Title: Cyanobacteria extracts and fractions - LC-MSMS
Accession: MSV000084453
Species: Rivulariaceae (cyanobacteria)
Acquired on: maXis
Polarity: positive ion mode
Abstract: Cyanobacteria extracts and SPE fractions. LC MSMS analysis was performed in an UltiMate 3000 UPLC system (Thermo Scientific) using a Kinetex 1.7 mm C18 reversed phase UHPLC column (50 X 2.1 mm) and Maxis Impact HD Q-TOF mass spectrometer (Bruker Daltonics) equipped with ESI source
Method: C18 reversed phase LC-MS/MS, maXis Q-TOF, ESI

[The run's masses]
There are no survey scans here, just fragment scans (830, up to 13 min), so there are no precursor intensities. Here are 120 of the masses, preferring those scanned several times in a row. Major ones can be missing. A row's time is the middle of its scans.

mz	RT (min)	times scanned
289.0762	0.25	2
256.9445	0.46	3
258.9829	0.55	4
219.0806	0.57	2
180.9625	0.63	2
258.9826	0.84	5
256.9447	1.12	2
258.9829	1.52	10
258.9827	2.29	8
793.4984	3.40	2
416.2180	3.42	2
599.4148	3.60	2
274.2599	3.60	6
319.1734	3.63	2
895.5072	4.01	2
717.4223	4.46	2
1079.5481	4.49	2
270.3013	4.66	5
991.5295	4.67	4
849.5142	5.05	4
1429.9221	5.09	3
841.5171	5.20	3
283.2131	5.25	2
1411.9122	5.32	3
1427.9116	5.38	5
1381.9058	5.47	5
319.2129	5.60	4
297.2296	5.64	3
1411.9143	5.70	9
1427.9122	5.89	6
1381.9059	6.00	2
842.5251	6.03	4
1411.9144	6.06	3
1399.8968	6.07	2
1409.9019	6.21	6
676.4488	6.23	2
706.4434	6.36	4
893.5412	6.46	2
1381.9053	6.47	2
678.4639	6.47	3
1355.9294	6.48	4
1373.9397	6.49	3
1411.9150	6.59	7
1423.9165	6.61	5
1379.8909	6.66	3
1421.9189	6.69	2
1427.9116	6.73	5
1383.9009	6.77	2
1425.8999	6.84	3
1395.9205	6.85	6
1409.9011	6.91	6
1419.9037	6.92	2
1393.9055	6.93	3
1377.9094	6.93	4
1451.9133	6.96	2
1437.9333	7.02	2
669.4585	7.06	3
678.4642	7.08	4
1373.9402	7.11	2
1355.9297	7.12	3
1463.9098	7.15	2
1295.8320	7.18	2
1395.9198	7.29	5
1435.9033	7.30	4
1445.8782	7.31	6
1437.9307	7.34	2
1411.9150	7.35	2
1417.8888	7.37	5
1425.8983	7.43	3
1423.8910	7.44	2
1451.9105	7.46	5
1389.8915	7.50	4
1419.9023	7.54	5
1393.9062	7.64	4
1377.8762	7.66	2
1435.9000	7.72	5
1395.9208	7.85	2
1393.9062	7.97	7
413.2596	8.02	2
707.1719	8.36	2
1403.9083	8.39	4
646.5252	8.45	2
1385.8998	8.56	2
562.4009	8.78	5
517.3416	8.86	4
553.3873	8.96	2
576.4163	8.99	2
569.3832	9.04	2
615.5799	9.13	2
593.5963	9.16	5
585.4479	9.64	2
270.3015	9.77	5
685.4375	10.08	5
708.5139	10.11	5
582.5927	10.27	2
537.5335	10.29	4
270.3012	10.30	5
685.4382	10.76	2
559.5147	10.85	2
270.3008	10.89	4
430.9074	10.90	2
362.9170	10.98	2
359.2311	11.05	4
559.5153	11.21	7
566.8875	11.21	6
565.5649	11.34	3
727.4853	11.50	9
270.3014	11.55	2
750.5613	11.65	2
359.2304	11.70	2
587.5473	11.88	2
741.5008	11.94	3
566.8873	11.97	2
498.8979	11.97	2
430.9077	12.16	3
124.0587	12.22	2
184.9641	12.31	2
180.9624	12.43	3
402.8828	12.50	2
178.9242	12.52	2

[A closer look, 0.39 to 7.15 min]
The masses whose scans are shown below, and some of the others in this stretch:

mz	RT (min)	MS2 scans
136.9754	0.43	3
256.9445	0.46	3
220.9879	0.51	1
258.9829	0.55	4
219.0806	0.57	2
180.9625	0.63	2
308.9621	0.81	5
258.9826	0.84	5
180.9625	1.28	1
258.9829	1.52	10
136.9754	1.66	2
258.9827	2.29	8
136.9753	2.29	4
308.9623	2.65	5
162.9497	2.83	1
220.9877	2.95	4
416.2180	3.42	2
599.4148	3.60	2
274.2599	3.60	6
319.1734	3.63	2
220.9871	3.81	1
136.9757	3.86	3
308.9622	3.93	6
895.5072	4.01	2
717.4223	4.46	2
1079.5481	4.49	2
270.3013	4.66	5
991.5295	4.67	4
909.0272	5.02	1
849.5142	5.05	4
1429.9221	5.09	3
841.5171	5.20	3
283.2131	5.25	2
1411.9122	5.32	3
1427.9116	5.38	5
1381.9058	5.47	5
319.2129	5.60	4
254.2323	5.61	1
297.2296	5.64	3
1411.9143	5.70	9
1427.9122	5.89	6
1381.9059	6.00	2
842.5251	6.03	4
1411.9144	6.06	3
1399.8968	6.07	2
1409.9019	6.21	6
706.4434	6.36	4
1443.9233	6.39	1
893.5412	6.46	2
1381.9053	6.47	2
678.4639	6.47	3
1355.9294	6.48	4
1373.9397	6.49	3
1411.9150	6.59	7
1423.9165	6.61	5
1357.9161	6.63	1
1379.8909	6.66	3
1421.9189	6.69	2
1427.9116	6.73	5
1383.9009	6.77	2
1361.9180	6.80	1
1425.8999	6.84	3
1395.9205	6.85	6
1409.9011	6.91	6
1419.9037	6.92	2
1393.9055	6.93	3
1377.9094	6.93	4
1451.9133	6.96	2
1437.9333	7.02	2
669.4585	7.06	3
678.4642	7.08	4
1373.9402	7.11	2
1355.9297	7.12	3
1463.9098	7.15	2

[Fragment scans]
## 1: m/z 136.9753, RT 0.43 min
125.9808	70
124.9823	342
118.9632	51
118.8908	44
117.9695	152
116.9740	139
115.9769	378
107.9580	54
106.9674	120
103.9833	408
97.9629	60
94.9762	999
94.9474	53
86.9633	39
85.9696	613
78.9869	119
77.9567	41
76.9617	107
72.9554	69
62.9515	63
Likely inorganic or metal-containing ion. (p = 0.80)

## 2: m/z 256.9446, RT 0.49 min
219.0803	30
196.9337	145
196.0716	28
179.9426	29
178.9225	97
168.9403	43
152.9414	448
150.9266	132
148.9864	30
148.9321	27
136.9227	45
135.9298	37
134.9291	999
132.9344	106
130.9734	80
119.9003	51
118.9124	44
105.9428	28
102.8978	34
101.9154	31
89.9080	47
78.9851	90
Likely inorganic or metal-containing ion. (p = 0.80)

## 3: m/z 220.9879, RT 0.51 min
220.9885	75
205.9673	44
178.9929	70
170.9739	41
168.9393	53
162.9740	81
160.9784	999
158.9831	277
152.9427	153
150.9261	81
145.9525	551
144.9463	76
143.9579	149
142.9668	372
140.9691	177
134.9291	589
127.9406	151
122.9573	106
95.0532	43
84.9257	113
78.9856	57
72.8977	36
Likely inorganic or metal-containing ion. (p = 0.80)

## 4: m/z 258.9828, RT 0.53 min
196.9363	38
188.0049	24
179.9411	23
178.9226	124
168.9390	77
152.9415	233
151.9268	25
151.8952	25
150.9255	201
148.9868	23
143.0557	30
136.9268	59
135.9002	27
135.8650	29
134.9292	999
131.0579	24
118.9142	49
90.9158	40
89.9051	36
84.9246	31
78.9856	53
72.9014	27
Likely inorganic or metal-containing ion. (p = 0.80)

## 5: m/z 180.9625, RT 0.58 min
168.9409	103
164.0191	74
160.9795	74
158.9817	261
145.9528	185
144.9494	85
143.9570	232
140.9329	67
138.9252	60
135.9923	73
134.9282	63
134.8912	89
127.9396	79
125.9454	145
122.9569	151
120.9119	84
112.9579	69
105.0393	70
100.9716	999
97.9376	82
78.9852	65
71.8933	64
Likely inorganic or metal-containing ion. (p = 0.80)

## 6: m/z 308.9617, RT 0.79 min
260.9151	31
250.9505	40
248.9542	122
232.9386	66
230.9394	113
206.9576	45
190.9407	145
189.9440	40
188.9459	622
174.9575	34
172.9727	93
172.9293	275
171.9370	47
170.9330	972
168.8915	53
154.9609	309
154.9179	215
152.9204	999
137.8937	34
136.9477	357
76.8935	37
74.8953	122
Likely inorganic or metal-containing ion. (p = 0.80)

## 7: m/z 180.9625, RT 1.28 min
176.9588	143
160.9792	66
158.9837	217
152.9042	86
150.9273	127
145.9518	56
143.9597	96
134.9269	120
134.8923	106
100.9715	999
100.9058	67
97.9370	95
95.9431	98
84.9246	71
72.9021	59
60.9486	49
Likely inorganic or metal-containing ion. (p = 0.80)

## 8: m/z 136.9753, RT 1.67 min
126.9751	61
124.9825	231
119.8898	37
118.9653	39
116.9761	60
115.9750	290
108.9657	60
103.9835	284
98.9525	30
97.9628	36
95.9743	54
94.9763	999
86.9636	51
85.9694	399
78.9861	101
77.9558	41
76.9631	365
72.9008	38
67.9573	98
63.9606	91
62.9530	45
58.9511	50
Likely inorganic or metal-containing ion. (p = 0.80)

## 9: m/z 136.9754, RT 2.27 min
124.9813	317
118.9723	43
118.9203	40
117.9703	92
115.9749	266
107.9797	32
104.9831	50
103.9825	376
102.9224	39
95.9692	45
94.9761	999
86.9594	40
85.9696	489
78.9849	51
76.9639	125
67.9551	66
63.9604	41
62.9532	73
Likely inorganic or metal-containing ion. (p = 0.80)

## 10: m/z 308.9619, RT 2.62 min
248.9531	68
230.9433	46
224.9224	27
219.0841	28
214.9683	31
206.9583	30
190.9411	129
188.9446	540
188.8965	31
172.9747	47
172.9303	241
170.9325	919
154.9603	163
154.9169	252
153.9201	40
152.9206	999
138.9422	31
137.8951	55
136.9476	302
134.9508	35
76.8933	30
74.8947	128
Likely inorganic or metal-containing ion. (p = 0.80)

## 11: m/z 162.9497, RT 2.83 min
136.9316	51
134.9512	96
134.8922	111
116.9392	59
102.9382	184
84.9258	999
Likely inorganic or metal-containing ion. (p = 0.80)

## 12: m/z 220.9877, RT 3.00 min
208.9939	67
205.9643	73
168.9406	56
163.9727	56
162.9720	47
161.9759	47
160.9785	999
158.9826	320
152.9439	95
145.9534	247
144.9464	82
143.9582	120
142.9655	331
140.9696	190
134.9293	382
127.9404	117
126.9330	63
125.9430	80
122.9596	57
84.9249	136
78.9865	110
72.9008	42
Likely inorganic or metal-containing ion. (p = 0.80)

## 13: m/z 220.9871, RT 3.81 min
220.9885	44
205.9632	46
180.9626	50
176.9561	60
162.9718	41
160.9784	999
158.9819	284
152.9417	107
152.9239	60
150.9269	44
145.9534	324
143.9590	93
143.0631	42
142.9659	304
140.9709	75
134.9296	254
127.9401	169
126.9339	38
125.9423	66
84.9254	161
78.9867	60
Likely inorganic or metal-containing ion. (p = 0.80)

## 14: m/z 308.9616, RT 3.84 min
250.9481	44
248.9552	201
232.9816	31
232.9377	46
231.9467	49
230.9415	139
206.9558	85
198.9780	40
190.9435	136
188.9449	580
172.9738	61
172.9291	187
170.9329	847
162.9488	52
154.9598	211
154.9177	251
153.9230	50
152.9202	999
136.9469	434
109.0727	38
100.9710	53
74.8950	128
Likely inorganic or metal-containing ion. (p = 0.80)

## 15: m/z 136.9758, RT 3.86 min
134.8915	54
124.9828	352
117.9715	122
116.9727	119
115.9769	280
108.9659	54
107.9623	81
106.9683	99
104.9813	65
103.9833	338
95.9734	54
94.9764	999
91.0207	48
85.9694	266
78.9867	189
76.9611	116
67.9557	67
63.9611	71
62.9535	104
Likely inorganic or metal-containing ion. (p = 0.80)

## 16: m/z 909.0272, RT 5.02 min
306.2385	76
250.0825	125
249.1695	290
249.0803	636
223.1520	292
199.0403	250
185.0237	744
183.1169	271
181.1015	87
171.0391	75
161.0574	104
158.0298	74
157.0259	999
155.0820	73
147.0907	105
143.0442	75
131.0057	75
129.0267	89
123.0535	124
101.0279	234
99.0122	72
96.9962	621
Not annotated.

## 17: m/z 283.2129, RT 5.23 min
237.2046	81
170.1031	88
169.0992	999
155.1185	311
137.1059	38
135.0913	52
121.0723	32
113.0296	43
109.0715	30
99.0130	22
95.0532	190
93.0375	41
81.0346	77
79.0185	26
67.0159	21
Unassigned.

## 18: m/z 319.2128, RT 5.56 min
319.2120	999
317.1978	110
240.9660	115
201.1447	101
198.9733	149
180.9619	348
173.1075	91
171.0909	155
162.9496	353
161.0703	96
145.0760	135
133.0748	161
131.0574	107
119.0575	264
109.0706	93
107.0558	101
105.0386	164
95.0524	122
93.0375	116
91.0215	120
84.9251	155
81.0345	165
Unknown.

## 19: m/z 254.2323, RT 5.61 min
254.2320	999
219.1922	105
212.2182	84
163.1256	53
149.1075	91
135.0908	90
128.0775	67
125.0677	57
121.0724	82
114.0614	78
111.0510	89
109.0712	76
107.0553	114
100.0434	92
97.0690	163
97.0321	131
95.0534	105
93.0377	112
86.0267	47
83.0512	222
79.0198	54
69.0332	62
Mass differences fit H2O + NH3 to 219.1922, C2H2O to 212.2182.

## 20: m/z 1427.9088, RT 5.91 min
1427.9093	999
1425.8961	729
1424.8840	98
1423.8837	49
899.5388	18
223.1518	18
Best ion formula, uncertain: C76H124N8NaO16+. Another ion of the same compound would help confirm this.

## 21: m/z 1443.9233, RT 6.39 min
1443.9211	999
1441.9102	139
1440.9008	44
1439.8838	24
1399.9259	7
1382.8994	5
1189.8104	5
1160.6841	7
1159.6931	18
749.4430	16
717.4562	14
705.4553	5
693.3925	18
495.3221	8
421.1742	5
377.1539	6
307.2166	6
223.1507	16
Best ion formula, uncertain: C78H132NaO22+. Another ion of the same compound would help confirm this.

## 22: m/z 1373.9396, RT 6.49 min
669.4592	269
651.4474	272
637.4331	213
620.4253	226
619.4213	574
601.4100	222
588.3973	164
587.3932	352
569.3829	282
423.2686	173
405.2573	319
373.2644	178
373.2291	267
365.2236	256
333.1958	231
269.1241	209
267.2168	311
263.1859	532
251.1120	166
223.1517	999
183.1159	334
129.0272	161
Likely Symplocolide A, COC1CC(O)CC(=O)OC(C(C)C(O)C(C)CCC2CC(OC)CC(C)O2)C(C)C(O)CC(O)C(C)C(OC)CC2CC=CC(CC(OC)CC(O)CC(=O)OC(C(C)C(O)C(C)CCC3CC(OC)CC(C)O3)C(C)C(O)CC(O)C(C)C(OC)CC3CC=CC(C1)O3)O2 (C74H132O22, [M+H]+). Much of the strong signal is not assigned to this ion.

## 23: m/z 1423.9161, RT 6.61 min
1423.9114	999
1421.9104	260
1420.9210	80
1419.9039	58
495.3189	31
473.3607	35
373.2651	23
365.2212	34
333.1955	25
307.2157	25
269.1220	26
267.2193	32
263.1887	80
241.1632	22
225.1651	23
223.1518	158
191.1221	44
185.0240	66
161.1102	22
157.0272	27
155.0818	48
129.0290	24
Best ion formula, uncertain: C75H119N14O13+. This scan alone may not settle the call. (p = 0.78).
Peaks: m/z 129.0290 C4H5N2O3+; m/z 155.0818 C7H11N2O2+; m/z 307.2157 C21H27N2+; m/z 1423.9114 C75H119N14O13+ (precursor)

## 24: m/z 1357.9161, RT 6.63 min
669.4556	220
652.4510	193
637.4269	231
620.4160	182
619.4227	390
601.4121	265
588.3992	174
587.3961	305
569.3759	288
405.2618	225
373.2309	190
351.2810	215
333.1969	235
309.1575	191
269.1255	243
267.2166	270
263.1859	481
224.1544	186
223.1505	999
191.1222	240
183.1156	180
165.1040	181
Best ion formula, uncertain: C77H129O19+. Another ion of the same compound would help confirm this. Much of the strong signal is not assigned to this ion.

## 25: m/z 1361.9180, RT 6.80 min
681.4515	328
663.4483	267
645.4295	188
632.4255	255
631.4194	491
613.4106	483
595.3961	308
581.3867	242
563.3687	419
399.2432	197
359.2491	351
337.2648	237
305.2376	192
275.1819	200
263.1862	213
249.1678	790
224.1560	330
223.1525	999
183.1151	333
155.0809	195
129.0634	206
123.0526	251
Tentatively COC1CC(C)OC(CCC(C)C(O)C(C)C2CC(O)CC(O)C(C)C(OC)CC3CC=CC(CC(O)CC=C(C)C=CC(=O)OC(C(C)C(O)C(C)CCC4CC(OC)CC(C)O4)CC(O)CC(O)C(C)C(OC)CC4CC=CC(CC(O)CC=C(C)C=CC(=O)O2)O4)O3)C1 or a related isomer (C76H128O20, [M+H]+). Much of the strong signal is not assigned to this ion.

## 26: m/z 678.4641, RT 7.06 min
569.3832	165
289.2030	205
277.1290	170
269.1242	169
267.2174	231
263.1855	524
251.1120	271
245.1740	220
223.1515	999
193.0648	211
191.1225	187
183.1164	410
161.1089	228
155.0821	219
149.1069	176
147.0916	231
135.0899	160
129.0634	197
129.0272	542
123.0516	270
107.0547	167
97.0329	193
Unknown.

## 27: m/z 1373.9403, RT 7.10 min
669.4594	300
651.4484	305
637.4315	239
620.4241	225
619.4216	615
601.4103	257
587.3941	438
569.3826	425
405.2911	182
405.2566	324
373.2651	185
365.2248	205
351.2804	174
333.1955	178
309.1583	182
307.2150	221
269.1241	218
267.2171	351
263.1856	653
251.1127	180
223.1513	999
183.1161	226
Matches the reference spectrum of Symplocolide A. Formula C74H132O22, ion [M+H]+, structure C1(O)CC(O)C(C)C(C(C)C(O)C(C)CCC2CC(OC)CC(C)O2)OC(=O)CC(O)CC(OC)CC2C=CCC(CC(OC)C(C)C(O)CC(O)C(C)C(C(C)C(O)C(C)CCC3CC(OC)CC(C)O3)OC(=O)CC(O)CC(OC)CC3C=CCC(CC(OC)C1C)O3)O2.
Peaks: m/z 183.1161 C14H15+; m/z 251.1127 C10H19O7+; m/z 263.1856 C13H27O5+; m/z 269.1241 C10H21O8+; m/z 365.2248 C28H29+; m/z 405.2566 C31H33+

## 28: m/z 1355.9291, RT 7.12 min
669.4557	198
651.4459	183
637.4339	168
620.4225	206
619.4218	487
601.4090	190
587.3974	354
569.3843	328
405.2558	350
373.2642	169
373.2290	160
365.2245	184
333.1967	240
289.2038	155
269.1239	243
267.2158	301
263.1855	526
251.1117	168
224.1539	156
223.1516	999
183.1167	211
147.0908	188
Appears at about the same time as scan 27, and the two masses fit one molecule, C74H132O22, as [M+H]+ there and [M+H-H2O]+ here. That would make the ion C74H131O21+.

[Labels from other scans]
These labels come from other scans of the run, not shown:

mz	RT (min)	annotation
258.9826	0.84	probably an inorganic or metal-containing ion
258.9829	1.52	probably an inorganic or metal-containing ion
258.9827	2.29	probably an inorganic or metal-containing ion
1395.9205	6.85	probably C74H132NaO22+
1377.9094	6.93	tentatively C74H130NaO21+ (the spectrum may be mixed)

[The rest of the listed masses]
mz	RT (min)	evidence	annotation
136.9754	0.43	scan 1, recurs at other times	probably an inorganic or metal-containing ion (perhaps background, or a peak's tail)
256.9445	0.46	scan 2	probably an inorganic or metal-containing ion
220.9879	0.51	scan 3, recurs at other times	probably an inorganic or metal-containing ion (perhaps background, or a peak's tail)
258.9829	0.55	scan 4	probably an inorganic or metal-containing ion
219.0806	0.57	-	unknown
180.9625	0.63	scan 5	probably an inorganic or metal-containing ion
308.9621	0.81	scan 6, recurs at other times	probably an inorganic or metal-containing ion (perhaps background, or a peak's tail)
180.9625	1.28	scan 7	probably an inorganic or metal-containing ion
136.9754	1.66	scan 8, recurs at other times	probably an inorganic or metal-containing ion (perhaps background, or a peak's tail)
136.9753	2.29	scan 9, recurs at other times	probably an inorganic or metal-containing ion (perhaps background, or a peak's tail)
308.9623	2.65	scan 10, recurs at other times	probably an inorganic or metal-containing ion (perhaps background, or a peak's tail)
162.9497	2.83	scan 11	probably an inorganic or metal-containing ion
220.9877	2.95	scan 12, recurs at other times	probably an inorganic or metal-containing ion (perhaps background, or a peak's tail)
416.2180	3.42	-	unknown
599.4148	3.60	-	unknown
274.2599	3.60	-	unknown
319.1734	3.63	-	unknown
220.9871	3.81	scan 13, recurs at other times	probably an inorganic or metal-containing ion (perhaps background, or a peak's tail)
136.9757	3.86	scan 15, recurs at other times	probably an inorganic or metal-containing ion (perhaps background, or a peak's tail)
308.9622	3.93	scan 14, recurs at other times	probably an inorganic or metal-containing ion (perhaps background, or a peak's tail)
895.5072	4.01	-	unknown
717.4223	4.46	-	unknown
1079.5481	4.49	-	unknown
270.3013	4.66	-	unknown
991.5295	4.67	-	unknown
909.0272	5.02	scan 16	unknown
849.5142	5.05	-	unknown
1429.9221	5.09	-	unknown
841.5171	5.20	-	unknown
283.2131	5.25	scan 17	unknown
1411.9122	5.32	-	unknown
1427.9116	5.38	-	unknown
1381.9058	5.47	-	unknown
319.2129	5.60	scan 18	unknown
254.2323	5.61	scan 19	unknown
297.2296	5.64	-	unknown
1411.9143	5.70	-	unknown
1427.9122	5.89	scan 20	tentatively C76H124N8NaO16+
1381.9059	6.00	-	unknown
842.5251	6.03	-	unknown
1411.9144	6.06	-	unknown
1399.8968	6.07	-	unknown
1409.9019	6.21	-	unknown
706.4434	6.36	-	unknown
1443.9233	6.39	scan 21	tentatively C78H132NaO22+
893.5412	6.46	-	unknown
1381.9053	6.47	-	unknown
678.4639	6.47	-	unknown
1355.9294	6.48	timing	probably [M+H-H2O]+ of the molecule that gives 1373.9397 (likely Symplocolide A)
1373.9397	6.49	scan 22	likely Symplocolide A, C74H132O22 [M+H]+ (the spectrum may be mixed)
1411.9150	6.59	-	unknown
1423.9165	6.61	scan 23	tentatively C75H119N14O13+
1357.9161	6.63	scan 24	tentatively C77H129O19+ (the spectrum may be mixed)
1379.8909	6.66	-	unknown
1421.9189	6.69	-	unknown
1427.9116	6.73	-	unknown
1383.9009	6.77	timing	probably [M+Na]+ of the molecule that gives 1361.9180 (C76H128O20)
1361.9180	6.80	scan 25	tentatively COC1CC(C)OC(CCC(C)C(O)C(C)C2CC(O)CC(O)C(C)C(OC)CC3CC=CC(CC(O)CC=C(C)C=CC(=O)OC(C(C)C(O)C(C)CCC4CC(OC)CC(C)O4)CC(O)CC(O)C(C)C(OC)CC4CC=CC(CC(O)CC=C(C)C=CC(=O)O2)O4)O3)C1 or an isomer, C76H128O20 [M+H]+ (the spectrum may be mixed)
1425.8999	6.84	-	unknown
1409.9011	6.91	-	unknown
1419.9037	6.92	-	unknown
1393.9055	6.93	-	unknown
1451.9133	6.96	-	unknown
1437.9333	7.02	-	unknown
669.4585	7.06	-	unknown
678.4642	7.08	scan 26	unknown
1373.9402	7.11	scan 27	putatively Symplocolide A, C74H132O22 [M+H]+
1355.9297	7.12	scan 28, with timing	probably [M+H-H2O]+ of the molecule that gives 1373.9402 (putatively Symplocolide A)
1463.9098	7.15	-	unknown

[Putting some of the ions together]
- At 6.49 min, 2 masses probably come from one molecule, likely Symplocolide A (C74H132O22): 1373.9397 [M+H]+ and 1355.9294 [M+H-H2O]+.
- At 6.80 min, 2 masses probably come from one molecule, tentatively COC1CC(C)OC(CCC(C)C(O)C(C)C2CC(O)CC(O)C(C)C(OC)CC3CC=CC(CC(O)CC=C(C)C=CC(=O)OC(C(C)C(O)C(C)CCC4CC(OC)CC(C)O4)CC(O)CC(O)C(C)C(OC)CC4CC=CC(CC(O)CC=C(C)C=CC(=O)O2)O4)O3)C1 or an isomer (C76H128O20): 1361.9180 [M+H]+ and 1383.9009 [M+Na]+.
- At 7.11 min, 2 masses probably come from one molecule, putatively Symplocolide A (C74H132O22): 1373.9402 [M+H]+ and 1355.9297 [M+H-H2O]+.